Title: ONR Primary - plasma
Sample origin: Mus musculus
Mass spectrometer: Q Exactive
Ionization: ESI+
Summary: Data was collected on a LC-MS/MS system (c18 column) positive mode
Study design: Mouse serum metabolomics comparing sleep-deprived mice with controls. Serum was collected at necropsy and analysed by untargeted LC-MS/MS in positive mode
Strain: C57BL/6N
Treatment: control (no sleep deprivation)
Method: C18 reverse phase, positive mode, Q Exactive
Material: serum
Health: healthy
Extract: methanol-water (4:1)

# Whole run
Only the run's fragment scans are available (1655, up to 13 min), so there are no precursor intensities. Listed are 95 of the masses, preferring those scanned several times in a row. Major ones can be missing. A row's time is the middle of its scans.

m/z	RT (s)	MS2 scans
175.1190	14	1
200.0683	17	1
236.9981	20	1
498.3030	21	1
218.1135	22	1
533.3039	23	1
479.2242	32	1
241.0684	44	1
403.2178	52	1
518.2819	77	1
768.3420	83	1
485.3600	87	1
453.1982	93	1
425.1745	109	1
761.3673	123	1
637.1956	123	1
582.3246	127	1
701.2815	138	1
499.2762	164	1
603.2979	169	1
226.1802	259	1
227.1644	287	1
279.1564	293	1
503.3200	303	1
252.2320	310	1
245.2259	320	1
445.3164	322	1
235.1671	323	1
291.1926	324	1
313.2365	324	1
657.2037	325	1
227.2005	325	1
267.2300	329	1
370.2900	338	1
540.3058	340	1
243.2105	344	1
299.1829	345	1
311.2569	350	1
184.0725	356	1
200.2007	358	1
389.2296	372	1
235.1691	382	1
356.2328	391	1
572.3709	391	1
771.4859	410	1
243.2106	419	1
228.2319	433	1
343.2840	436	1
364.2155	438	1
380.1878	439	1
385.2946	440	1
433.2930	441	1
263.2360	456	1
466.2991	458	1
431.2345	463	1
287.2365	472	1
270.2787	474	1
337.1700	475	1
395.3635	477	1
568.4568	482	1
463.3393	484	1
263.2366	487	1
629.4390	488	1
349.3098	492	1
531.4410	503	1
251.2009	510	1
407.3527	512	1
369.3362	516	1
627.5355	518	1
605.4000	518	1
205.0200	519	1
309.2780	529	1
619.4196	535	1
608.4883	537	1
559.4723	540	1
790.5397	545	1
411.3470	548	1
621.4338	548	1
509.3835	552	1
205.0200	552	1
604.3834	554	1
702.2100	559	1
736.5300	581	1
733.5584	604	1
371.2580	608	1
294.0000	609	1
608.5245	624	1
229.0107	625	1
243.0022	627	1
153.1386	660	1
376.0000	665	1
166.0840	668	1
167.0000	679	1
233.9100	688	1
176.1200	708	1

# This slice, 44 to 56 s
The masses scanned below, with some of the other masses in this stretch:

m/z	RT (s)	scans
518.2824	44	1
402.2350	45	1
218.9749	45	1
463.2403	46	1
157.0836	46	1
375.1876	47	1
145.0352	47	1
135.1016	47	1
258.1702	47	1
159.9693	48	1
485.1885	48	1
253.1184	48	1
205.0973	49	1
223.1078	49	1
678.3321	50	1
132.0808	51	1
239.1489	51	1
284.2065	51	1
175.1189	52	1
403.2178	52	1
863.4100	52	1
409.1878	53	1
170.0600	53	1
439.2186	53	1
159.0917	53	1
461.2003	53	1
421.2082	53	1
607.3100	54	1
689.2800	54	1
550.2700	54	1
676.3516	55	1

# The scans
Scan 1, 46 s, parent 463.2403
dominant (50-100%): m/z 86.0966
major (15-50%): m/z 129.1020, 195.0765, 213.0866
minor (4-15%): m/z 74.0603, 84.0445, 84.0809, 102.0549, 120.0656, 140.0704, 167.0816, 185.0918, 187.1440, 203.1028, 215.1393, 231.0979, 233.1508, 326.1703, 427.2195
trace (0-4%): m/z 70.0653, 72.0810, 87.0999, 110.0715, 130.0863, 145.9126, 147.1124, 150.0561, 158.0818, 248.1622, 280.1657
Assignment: Ion C19H35N4O9+, likely [M+H]+ of C19H34N4O9; structure open. (p = 0.87). Class: Polypeptides.
Peaks:
- 74.0603 C3H8NO+
- 84.0445 C4H6NO+
- 84.0809 C5H10N+
- 86.0966 C5H12N+
- 102.0549 C4H8NO2+
- 120.0656 C4H10NO3+
- 129.1020 C6H13N2O+
- 140.0704 C7H10NO2+
- 167.0816 C8H11N2O2+
- 185.0918 C8H13N2O3+
- 187.1440 C9H19N2O2+
- 195.0765 C9H11N2O3+
- 203.1028 C8H15N2O4+
- 213.0866 C9H13N2O4+
- 215.1393 C10H19N2O3+
- 231.0979 C9H15N2O5+
- 326.1703 C15H24N3O5+
- 427.2195 C19H31N4O7+ (2 H2O lost)
Possible structures for C19H34N4O9 [M+H]+ (probability):
- CC(C)CC(NC(=O)C(CCC(=O)O)NC(=O)C(N)C(C)O)C(=O)NC(C(=O)O)C(C)O (in silico) 8%
- CCC(C)C(NC(=O)C(CCC(=O)O)NC(=O)C(N)C(C)O)C(=O)NC(C(=O)O)C(C)O (in silico) 4%
- something else 88%

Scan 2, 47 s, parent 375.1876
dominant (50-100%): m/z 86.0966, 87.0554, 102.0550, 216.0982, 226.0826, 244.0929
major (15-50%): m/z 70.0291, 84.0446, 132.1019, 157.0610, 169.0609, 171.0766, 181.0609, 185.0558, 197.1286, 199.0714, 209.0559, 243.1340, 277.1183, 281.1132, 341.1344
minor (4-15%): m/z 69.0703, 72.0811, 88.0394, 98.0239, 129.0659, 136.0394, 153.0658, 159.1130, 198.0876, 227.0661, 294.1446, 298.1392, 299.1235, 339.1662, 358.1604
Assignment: Tentatively Asn-Glu-Ile, CCC(C)C(NC(=O)C(CCC(=O)O)NC(=O)C(N)CC(N)=O)C(=O)O or a related isomer (C15H26N4O7, [M+H]+). (p = 0.50).
Peaks:
- 69.0703 C5H9+
- 70.0291 C3H4NO+
- 72.0811 C4H10N+
- 84.0446 C4H6NO+
- 86.0966 C5H12N+
- 87.0554 C3H7N2O+
- 88.0394 C3H6NO2+
- 98.0239 C4H4NO2+
- 102.0550 C4H8NO2+
- 129.0659 C5H9N2O2+
- 132.1019 C6H14NO2+
- 136.0394 C7H6NO2+
- 153.0658 C7H9N2O2+
- 157.0610 C6H9N2O3+
- 159.1130 C7H15N2O2+
- 169.0609 C7H9N2O3+
- 171.0766 C7H11N2O3+
- 181.0609 C8H9N2O3+
- 185.0558 C7H9N2O4+
- 197.1286 C10H17N2O2+
- 198.0876 C8H12N3O3+
- 199.0714 C8H11N2O4+
- 216.0982 C8H14N3O4+
- 226.0826 C9H12N3O4+
- 227.0661 C9H11N2O5+
- 243.1340 C11H19N2O4+
- 244.0929 C9H14N3O5+
- 277.1183 C14H17N2O4+
- 281.1132 C13H17N2O5+
- 294.1446 C14H20N3O4+
- 298.1392 C13H20N3O5+ (C2H7NO2 lost)
- 299.1235 C13H19N2O6+ (C2H8N2O lost)
- 339.1662 C15H23N4O5+ (2 H2O lost)
- 358.1604 C15H24N3O7+ (NH3 lost)
Possible structures for C15H26N4O7 [M+H]+ (probability):
- Asn-Glu-Ile, CCC(C)C(NC(=O)C(CCC(=O)O)NC(=O)C(N)CC(N)=O)C(=O)O 7%
- Asn-Glu-Leu, CC(C)CC(NC(=O)C(CCC(=O)O)NC(=O)C(N)CC(N)=O)C(=O)O 6%
- something else 87%

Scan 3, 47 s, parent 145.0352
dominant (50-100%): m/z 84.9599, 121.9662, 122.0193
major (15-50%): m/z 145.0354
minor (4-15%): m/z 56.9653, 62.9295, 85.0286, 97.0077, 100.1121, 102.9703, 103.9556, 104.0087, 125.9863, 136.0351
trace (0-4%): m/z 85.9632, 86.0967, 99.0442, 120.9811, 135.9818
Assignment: Fragments with one fitting formula: 85.0286 C4H5O2+.

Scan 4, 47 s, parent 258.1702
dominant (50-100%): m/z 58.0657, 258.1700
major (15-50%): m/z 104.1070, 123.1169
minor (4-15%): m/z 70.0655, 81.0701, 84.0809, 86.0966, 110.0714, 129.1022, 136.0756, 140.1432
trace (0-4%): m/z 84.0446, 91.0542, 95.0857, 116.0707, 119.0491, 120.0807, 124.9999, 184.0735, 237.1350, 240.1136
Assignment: Ion C13H24NO4+, likely [M+H]+ of C13H23NO4; structure open. (p = 0.94).
Peaks:
- 58.0657 C3H8N+
- 70.0655 C4H8N+
- 81.0701 C6H9+
- 84.0809 C5H10N+
- 86.0966 C5H12N+
- 104.1070 C5H14NO+
- 123.1169 C9H15+
- 136.0756 C8H10NO+
- 140.1432 C9H18N+
- 258.1700 C13H24NO4+ precursor
Possible structures for C13H23NO4 [M+H]+ (probability):
- 4-oxo-4-(2,2,6,6-tetramethylpiperidin-4-yl)oxybutanoic acid, CC1(C)CC(OC(=O)CCC(=O)O)CC(C)(C)N1 39%
- COC(=O)CC(=O)OC1CC(C)(C)NC(C)(C)C1 7%
- something else 54%

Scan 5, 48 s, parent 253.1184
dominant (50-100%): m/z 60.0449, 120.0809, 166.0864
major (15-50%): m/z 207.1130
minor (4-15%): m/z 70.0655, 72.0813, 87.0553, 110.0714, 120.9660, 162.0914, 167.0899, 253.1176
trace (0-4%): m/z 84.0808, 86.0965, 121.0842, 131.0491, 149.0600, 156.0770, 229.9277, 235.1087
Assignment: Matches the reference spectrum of Ser-phe. Formula C12H16N2O4, ion [M+H]+, structure NC(CO)C(=O)NC(Cc1ccccc1)C(=O)O. Compound class: Carboxylic acids and derivatives.
Peaks:
- 60.0449 C2H6NO+
- 70.0655 C4H8N+
- 72.0813 C4H10N+
- 84.0808 C5H10N+
- 86.0965 C5H12N+
- 87.0553 C3H7N2O+
- 120.0809 C8H10N+ phenylalanine immonium
- 131.0491 C9H7O+
- 149.0600 C9H9O2+ from *C(Cc1ccccc1)C(=O)O
- 162.0914 C10H12NO+ (C2H5NO3 lost)
- 166.0864 C9H12NO2+ from *NC(Cc1ccccc1)C(=O)O
- 207.1130 C11H15N2O2+ (CH2O2 lost)
- 235.1087 C12H15N2O3+ (H2O lost)
- 253.1176 C12H17N2O4+ precursor

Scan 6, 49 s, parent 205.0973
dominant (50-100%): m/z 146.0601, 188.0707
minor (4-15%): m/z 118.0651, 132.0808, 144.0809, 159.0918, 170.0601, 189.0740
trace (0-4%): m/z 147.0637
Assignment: C11H12N2O2, seen as [M+H]+. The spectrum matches Tryptophan, NC(Cc1c[nH]c2ccccc12)C(=O)O (MSI level 2). The isomer O=C(O)CNCc1c[nH]c2ccccc12 fits about as well.
Peaks:
- 118.0651 C8H8N+ (C3H5NO2 lost)
- 132.0808 C9H10N+ (C2H3NO2 lost)
- 144.0809 C10H10N+ (CH3NO2 lost)
- 146.0601 C9H8NO+ (C2H5NO lost)
- 159.0918 C10H11N2+ (CH2O2 lost)
- 170.0601 C11H8NO+ (H2O + NH3 lost)
- 188.0707 C11H10NO2+ (NH3 lost)

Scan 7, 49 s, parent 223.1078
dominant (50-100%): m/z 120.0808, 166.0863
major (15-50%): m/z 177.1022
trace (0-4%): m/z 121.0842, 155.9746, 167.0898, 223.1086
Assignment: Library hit: Glycyl-L-phenylalanine; C11H14N2O3; [M+H]+; NCC(=O)NC(Cc1ccccc1)C(=O)O. Belongs to Organic acids and derivatives / Carboxylic acids and derivatives.
Peaks:
- 120.0808 C8H10N+ phenylalanine immonium
- 166.0863 C9H12NO2+ from *NC(Cc1ccccc1)C(=O)O
- 177.1022 C10H13N2O+ (CH2O2 lost)
- 223.1086 C11H15N2O3+ precursor

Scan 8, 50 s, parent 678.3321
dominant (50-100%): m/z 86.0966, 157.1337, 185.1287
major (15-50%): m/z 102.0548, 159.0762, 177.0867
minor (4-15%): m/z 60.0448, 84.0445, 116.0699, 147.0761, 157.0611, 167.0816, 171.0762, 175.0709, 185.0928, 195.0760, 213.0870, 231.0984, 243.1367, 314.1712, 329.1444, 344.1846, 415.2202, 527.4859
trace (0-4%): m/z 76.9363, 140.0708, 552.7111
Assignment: Fragments with one fitting formula: 171.0762 C7H11N2O3+, 159.0762 C6H11N2O3+, 157.1337 C8H17N2O+, 102.0548 C4H8NO2+, 86.0966 C5H12N+, 84.0445 C4H6NO+, 60.0448 C2H6NO+.

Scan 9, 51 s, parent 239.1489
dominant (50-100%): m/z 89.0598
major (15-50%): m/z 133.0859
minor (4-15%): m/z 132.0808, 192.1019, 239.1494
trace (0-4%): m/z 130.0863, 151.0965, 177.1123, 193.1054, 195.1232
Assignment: Likely pentaethylene glycol, OCCOCCOCCOCCOCCO (C10H22O6, [M+H]+). (p = 0.83).
Peaks:
- 89.0598 C4H9O2+ from *CCOCCO
- 133.0859 C6H13O3+ from *CCOCCOCCO
- 239.1494 C10H23O6+ precursor
Possible structures for C10H22O6 [M+H]+ (probability):
- pentaethylene glycol, OCCOCCOCCOCCOCCO 83%
- something else 17%

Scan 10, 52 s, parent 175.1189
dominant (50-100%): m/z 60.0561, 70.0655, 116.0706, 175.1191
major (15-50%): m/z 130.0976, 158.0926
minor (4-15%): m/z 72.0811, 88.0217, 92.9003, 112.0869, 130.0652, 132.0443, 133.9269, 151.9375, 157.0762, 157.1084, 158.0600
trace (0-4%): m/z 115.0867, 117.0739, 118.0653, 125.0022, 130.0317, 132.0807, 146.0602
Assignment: Neutral formula C6H14N4O2 ([M+H]+); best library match Arginine, SMILES N=C(N)NCCCC(N)C(=O)O. A positional isomer or stereoisomer could give the same spectrum.
Peaks:
- 70.0655 C4H8N+
- 72.0811 C4H10N+
- 112.0869 C5H10N3+ (CH5NO2 lost)
- 115.0867 C5H11N2O+ (CH4N2O lost)
- 116.0706 C5H10NO2+ from *CCCC(N)C(=O)O
- 130.0976 C5H12N3O+ (CH3NO lost)
- 157.1084 C6H13N4O+ (H2O lost)
- 158.0926 C6H12N3O2+ (NH3 lost)
- 175.1191 C6H15N4O2+ precursor

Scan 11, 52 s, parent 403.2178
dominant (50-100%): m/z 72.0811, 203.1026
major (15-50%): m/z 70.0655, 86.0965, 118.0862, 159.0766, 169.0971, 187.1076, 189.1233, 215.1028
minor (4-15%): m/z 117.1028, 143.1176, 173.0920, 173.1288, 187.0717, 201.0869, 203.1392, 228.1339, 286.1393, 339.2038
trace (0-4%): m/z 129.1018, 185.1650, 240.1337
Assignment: Ion C17H31N4O7+, likely [M+H]+ of C17H30N4O7; structure open. (p = 0.96).
Peaks:
- 70.0655 C4H8N+
- 72.0811 C4H10N+
- 86.0965 C5H12N+
- 117.1028 C5H13N2O+
- 118.0862 C5H12NO2+
- 143.1176 C7H15N2O+
- 159.0766 C6H11N2O3+
- 169.0971 C8H13N2O2+
- 173.0920 C7H13N2O3+
- 173.1288 C8H17N2O2+
- 187.0717 C7H11N2O4+
- 187.1076 C8H15N2O3+
- 189.1233 C8H17N2O3+
- 201.0869 C8H13N2O4+
- 203.1026 C8H15N2O4+
- 203.1392 C9H19N2O3+
- 215.1028 C9H15N2O4+
- 228.1339 C10H18N3O3+
- 286.1393 C12H20N3O5+
- 339.2038 C16H27N4O4+ (CH2O2 + H2O lost)

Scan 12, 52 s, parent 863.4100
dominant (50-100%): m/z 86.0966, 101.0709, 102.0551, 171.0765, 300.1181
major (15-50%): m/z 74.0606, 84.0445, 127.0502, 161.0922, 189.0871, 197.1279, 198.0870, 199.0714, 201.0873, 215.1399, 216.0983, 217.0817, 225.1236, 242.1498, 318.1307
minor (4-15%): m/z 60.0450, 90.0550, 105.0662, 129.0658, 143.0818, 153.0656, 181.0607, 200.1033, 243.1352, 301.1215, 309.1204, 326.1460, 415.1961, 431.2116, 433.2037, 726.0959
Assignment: Fragments with one fitting formula: 171.0765 C7H11N2O3+, 161.0922 C6H13N2O3+, 153.0656 C7H9N2O2+, 143.0818 C6H11N2O2+, 129.0658 C5H9N2O2+, 127.0502 C5H7N2O2+, 105.0662 C3H9N2O2+, 102.0551 C4H8NO2+, 101.0709 C4H9N2O+, 90.0550 C3H8NO2+, 86.0966 C5H12N+, 84.0445 C4H6NO+, 74.0606 C3H8NO+, 60.0450 C2H6NO+.

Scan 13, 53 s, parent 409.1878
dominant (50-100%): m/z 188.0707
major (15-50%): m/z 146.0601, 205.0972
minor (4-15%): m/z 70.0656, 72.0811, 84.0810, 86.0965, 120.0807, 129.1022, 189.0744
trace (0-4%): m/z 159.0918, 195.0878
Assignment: Comes out with scan 6, and the two masses fit one molecule, C11H12N2O2, as [M+H]+ there and [2M+H]+ here. That would make the ion C22H25N4O4+.
Peaks:
- 70.0656 C4H8N+
- 72.0811 C4H10N+
- 84.0810 C5H10N+
- 86.0965 C5H12N+
- 120.0807 C8H10N+
- 129.1022 C6H13N2O+
- 146.0601 C9H8NO+
- 188.0707 C11H10NO2+
- 205.0972 C11H13N2O2+

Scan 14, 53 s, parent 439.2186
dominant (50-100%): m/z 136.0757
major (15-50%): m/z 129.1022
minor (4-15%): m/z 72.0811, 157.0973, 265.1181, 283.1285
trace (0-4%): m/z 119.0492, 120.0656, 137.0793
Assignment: Ion C20H31N4O7+, likely [M+H]+ of C20H30N4O7; structure open. (p = 0.92). Class: Polypeptides. This ion alone may not settle the call.
Peaks:
- 72.0811 C4H10N+
- 129.1022 C6H13N2O+
- 136.0757 C8H10NO+
- 157.0973 C7H13N2O2+
- 265.1181 C13H17N2O4+
- 283.1285 C13H19N2O5+

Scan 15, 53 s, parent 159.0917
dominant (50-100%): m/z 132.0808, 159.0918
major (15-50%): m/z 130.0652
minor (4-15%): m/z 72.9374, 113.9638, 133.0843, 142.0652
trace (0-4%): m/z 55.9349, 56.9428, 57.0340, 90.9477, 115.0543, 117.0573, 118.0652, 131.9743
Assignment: Composition C10H11N2+; not identified further. (p = 0.96).
Peaks:
- 115.0543 C9H7+ (CH4N2 lost)
- 118.0652 C8H8N+ (C2H3N lost)
- 130.0652 C9H8N+ (CH3N lost)
- 132.0808 C9H10N+ (HCN lost)
- 142.0652 C10H8N+ (NH3 lost)
- 159.0918 C10H11N2+ precursor

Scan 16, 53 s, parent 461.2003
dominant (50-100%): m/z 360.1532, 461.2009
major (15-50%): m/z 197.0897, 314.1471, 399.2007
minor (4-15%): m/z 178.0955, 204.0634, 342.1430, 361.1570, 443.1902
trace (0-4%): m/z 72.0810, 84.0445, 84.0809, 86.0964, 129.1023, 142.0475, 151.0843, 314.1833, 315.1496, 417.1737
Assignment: Elutes with scan 14, and the two masses fit one molecule, C20H30N4O7, as [M+H]+ there and [M+Na]+ here. The ion is then C20H30N4NaO7+.
Peaks:
- 84.0809 C5H10N+
- 86.0964 C5H12N+
- 129.1023 C6H13N2O+
- 142.0475 C4H9NNaO3+
- 178.0955 C7H13N3NaO+
- 197.0897 C7H14N2NaO3+
- 204.0634 C9H11NNaO3+
- 314.1471 C15H21N3NaO3+
- 342.1430 C16H21N3NaO4+
- 360.1532 C16H23N3NaO5+
- 399.2007 C19H28N4NaO4+ (CH2O3 lost)
- 417.1737 C18H26N4NaO6+ (C2H4O lost)
- 443.1902 C20H28N4NaO6+ (H2O lost)
- 461.2009 C20H30N4NaO7+ precursor
Possible structures for C20H30N4O7 [M+Na]+ (probability):
- CC(C)C(NC(=O)CN)C(=O)NC(Cc1ccc(O)cc1)C(=O)NC(C(=O)O)C(C)O (in silico) 19%
- something else 81%

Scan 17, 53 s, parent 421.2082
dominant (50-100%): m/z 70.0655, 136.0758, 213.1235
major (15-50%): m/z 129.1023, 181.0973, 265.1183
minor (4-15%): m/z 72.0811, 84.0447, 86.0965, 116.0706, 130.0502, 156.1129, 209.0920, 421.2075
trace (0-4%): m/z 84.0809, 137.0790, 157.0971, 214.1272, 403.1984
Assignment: Ion C20H29N4O6+, likely [M+H]+ of C20H28N4O6; structure open. (p = 0.97).
Peaks:
- 70.0655 C4H8N+
- 72.0811 C4H10N+
- 84.0447 C4H6NO+
- 86.0965 C5H12N+
- 116.0706 C5H10NO2+
- 129.1023 C6H13N2O+
- 130.0502 C5H8NO3+
- 136.0758 C8H10NO+
- 156.1129 C7H14N3O+
- 181.0973 C9H13N2O2+
- 209.0920 C10H13N2O3+
- 213.1235 C10H17N2O3+
- 265.1183 C13H17N2O4+
- 421.2075 C20H29N4O6+ precursor

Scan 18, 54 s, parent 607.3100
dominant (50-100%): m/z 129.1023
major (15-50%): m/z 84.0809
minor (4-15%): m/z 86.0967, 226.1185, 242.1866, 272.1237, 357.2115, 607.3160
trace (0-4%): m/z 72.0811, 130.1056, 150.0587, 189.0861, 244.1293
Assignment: Fragments with one fitting formula: 129.1023 C6H13N2O+, 86.0967 C5H12N+, 84.0809 C5H10N+.

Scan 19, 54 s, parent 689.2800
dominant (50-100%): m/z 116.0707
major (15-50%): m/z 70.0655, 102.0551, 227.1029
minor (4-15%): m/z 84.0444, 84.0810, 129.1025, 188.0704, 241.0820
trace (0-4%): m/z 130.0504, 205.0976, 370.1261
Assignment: Fragments with one fitting formula: 129.1025 C6H13N2O+, 116.0707 C5H10NO2+, 102.0551 C4H8NO2+, 84.0810 C5H10N+, 84.0444 C4H6NO+, 70.0655 C4H8N+.

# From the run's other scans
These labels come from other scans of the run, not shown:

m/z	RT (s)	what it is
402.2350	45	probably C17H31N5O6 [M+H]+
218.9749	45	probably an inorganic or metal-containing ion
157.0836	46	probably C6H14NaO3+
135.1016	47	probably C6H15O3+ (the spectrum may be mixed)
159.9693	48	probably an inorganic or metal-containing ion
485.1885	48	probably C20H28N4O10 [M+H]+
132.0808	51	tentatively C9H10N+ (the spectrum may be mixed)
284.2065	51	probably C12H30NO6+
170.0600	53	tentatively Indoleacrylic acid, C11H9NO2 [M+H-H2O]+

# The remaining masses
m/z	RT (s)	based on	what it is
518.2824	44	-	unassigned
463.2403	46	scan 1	probably C19H34N4O9 [M+H]+
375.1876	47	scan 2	tentatively Asn-Glu-Ile or an isomer, C15H26N4O7 [M+H]+
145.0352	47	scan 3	unassigned
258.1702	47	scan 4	probably C13H23NO4 [M+H]+
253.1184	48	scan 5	putatively Ser-phe, C12H16N2O4 [M+H]+
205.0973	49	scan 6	putatively Tryptophan or an isomer, C11H12N2O2 [M+H]+
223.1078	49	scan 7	putatively Glycyl-L-phenylalanine, C11H14N2O3 [M+H]+
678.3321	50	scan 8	unassigned
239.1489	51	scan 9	likely pentaethylene glycol, C10H22O6 [M+H]+, usually a lab contaminant
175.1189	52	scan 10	putatively Arginine, C6H14N4O2 [M+H]+
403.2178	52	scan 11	probably C17H30N4O7 [M+H]+
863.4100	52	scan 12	unassigned
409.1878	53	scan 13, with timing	probably [2M+H]+ of the molecule that gives 205.0973 (putatively Tryptophan or an isomer)
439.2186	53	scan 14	probably C20H30N4O7 [M+H]+
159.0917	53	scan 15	C10H11N2+
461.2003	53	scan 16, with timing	probably [M+Na]+ of the molecule that gives 439.2186 (C20H30N4O7)
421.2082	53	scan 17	probably C20H28N4O6 [M+H]+
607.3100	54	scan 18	unassigned
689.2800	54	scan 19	unassigned
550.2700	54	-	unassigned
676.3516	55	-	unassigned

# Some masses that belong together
- At 49 s, 2 masses probably come from one molecule, putatively Tryptophan or an isomer (C11H12N2O2): 205.0973 [M+H]+ and 409.1878 [2M+H]+.
- At 53 s, 2 masses probably come from one molecule, C20H30N4O7: 439.2186 [M+H]+ and 461.2003 [M+Na]+.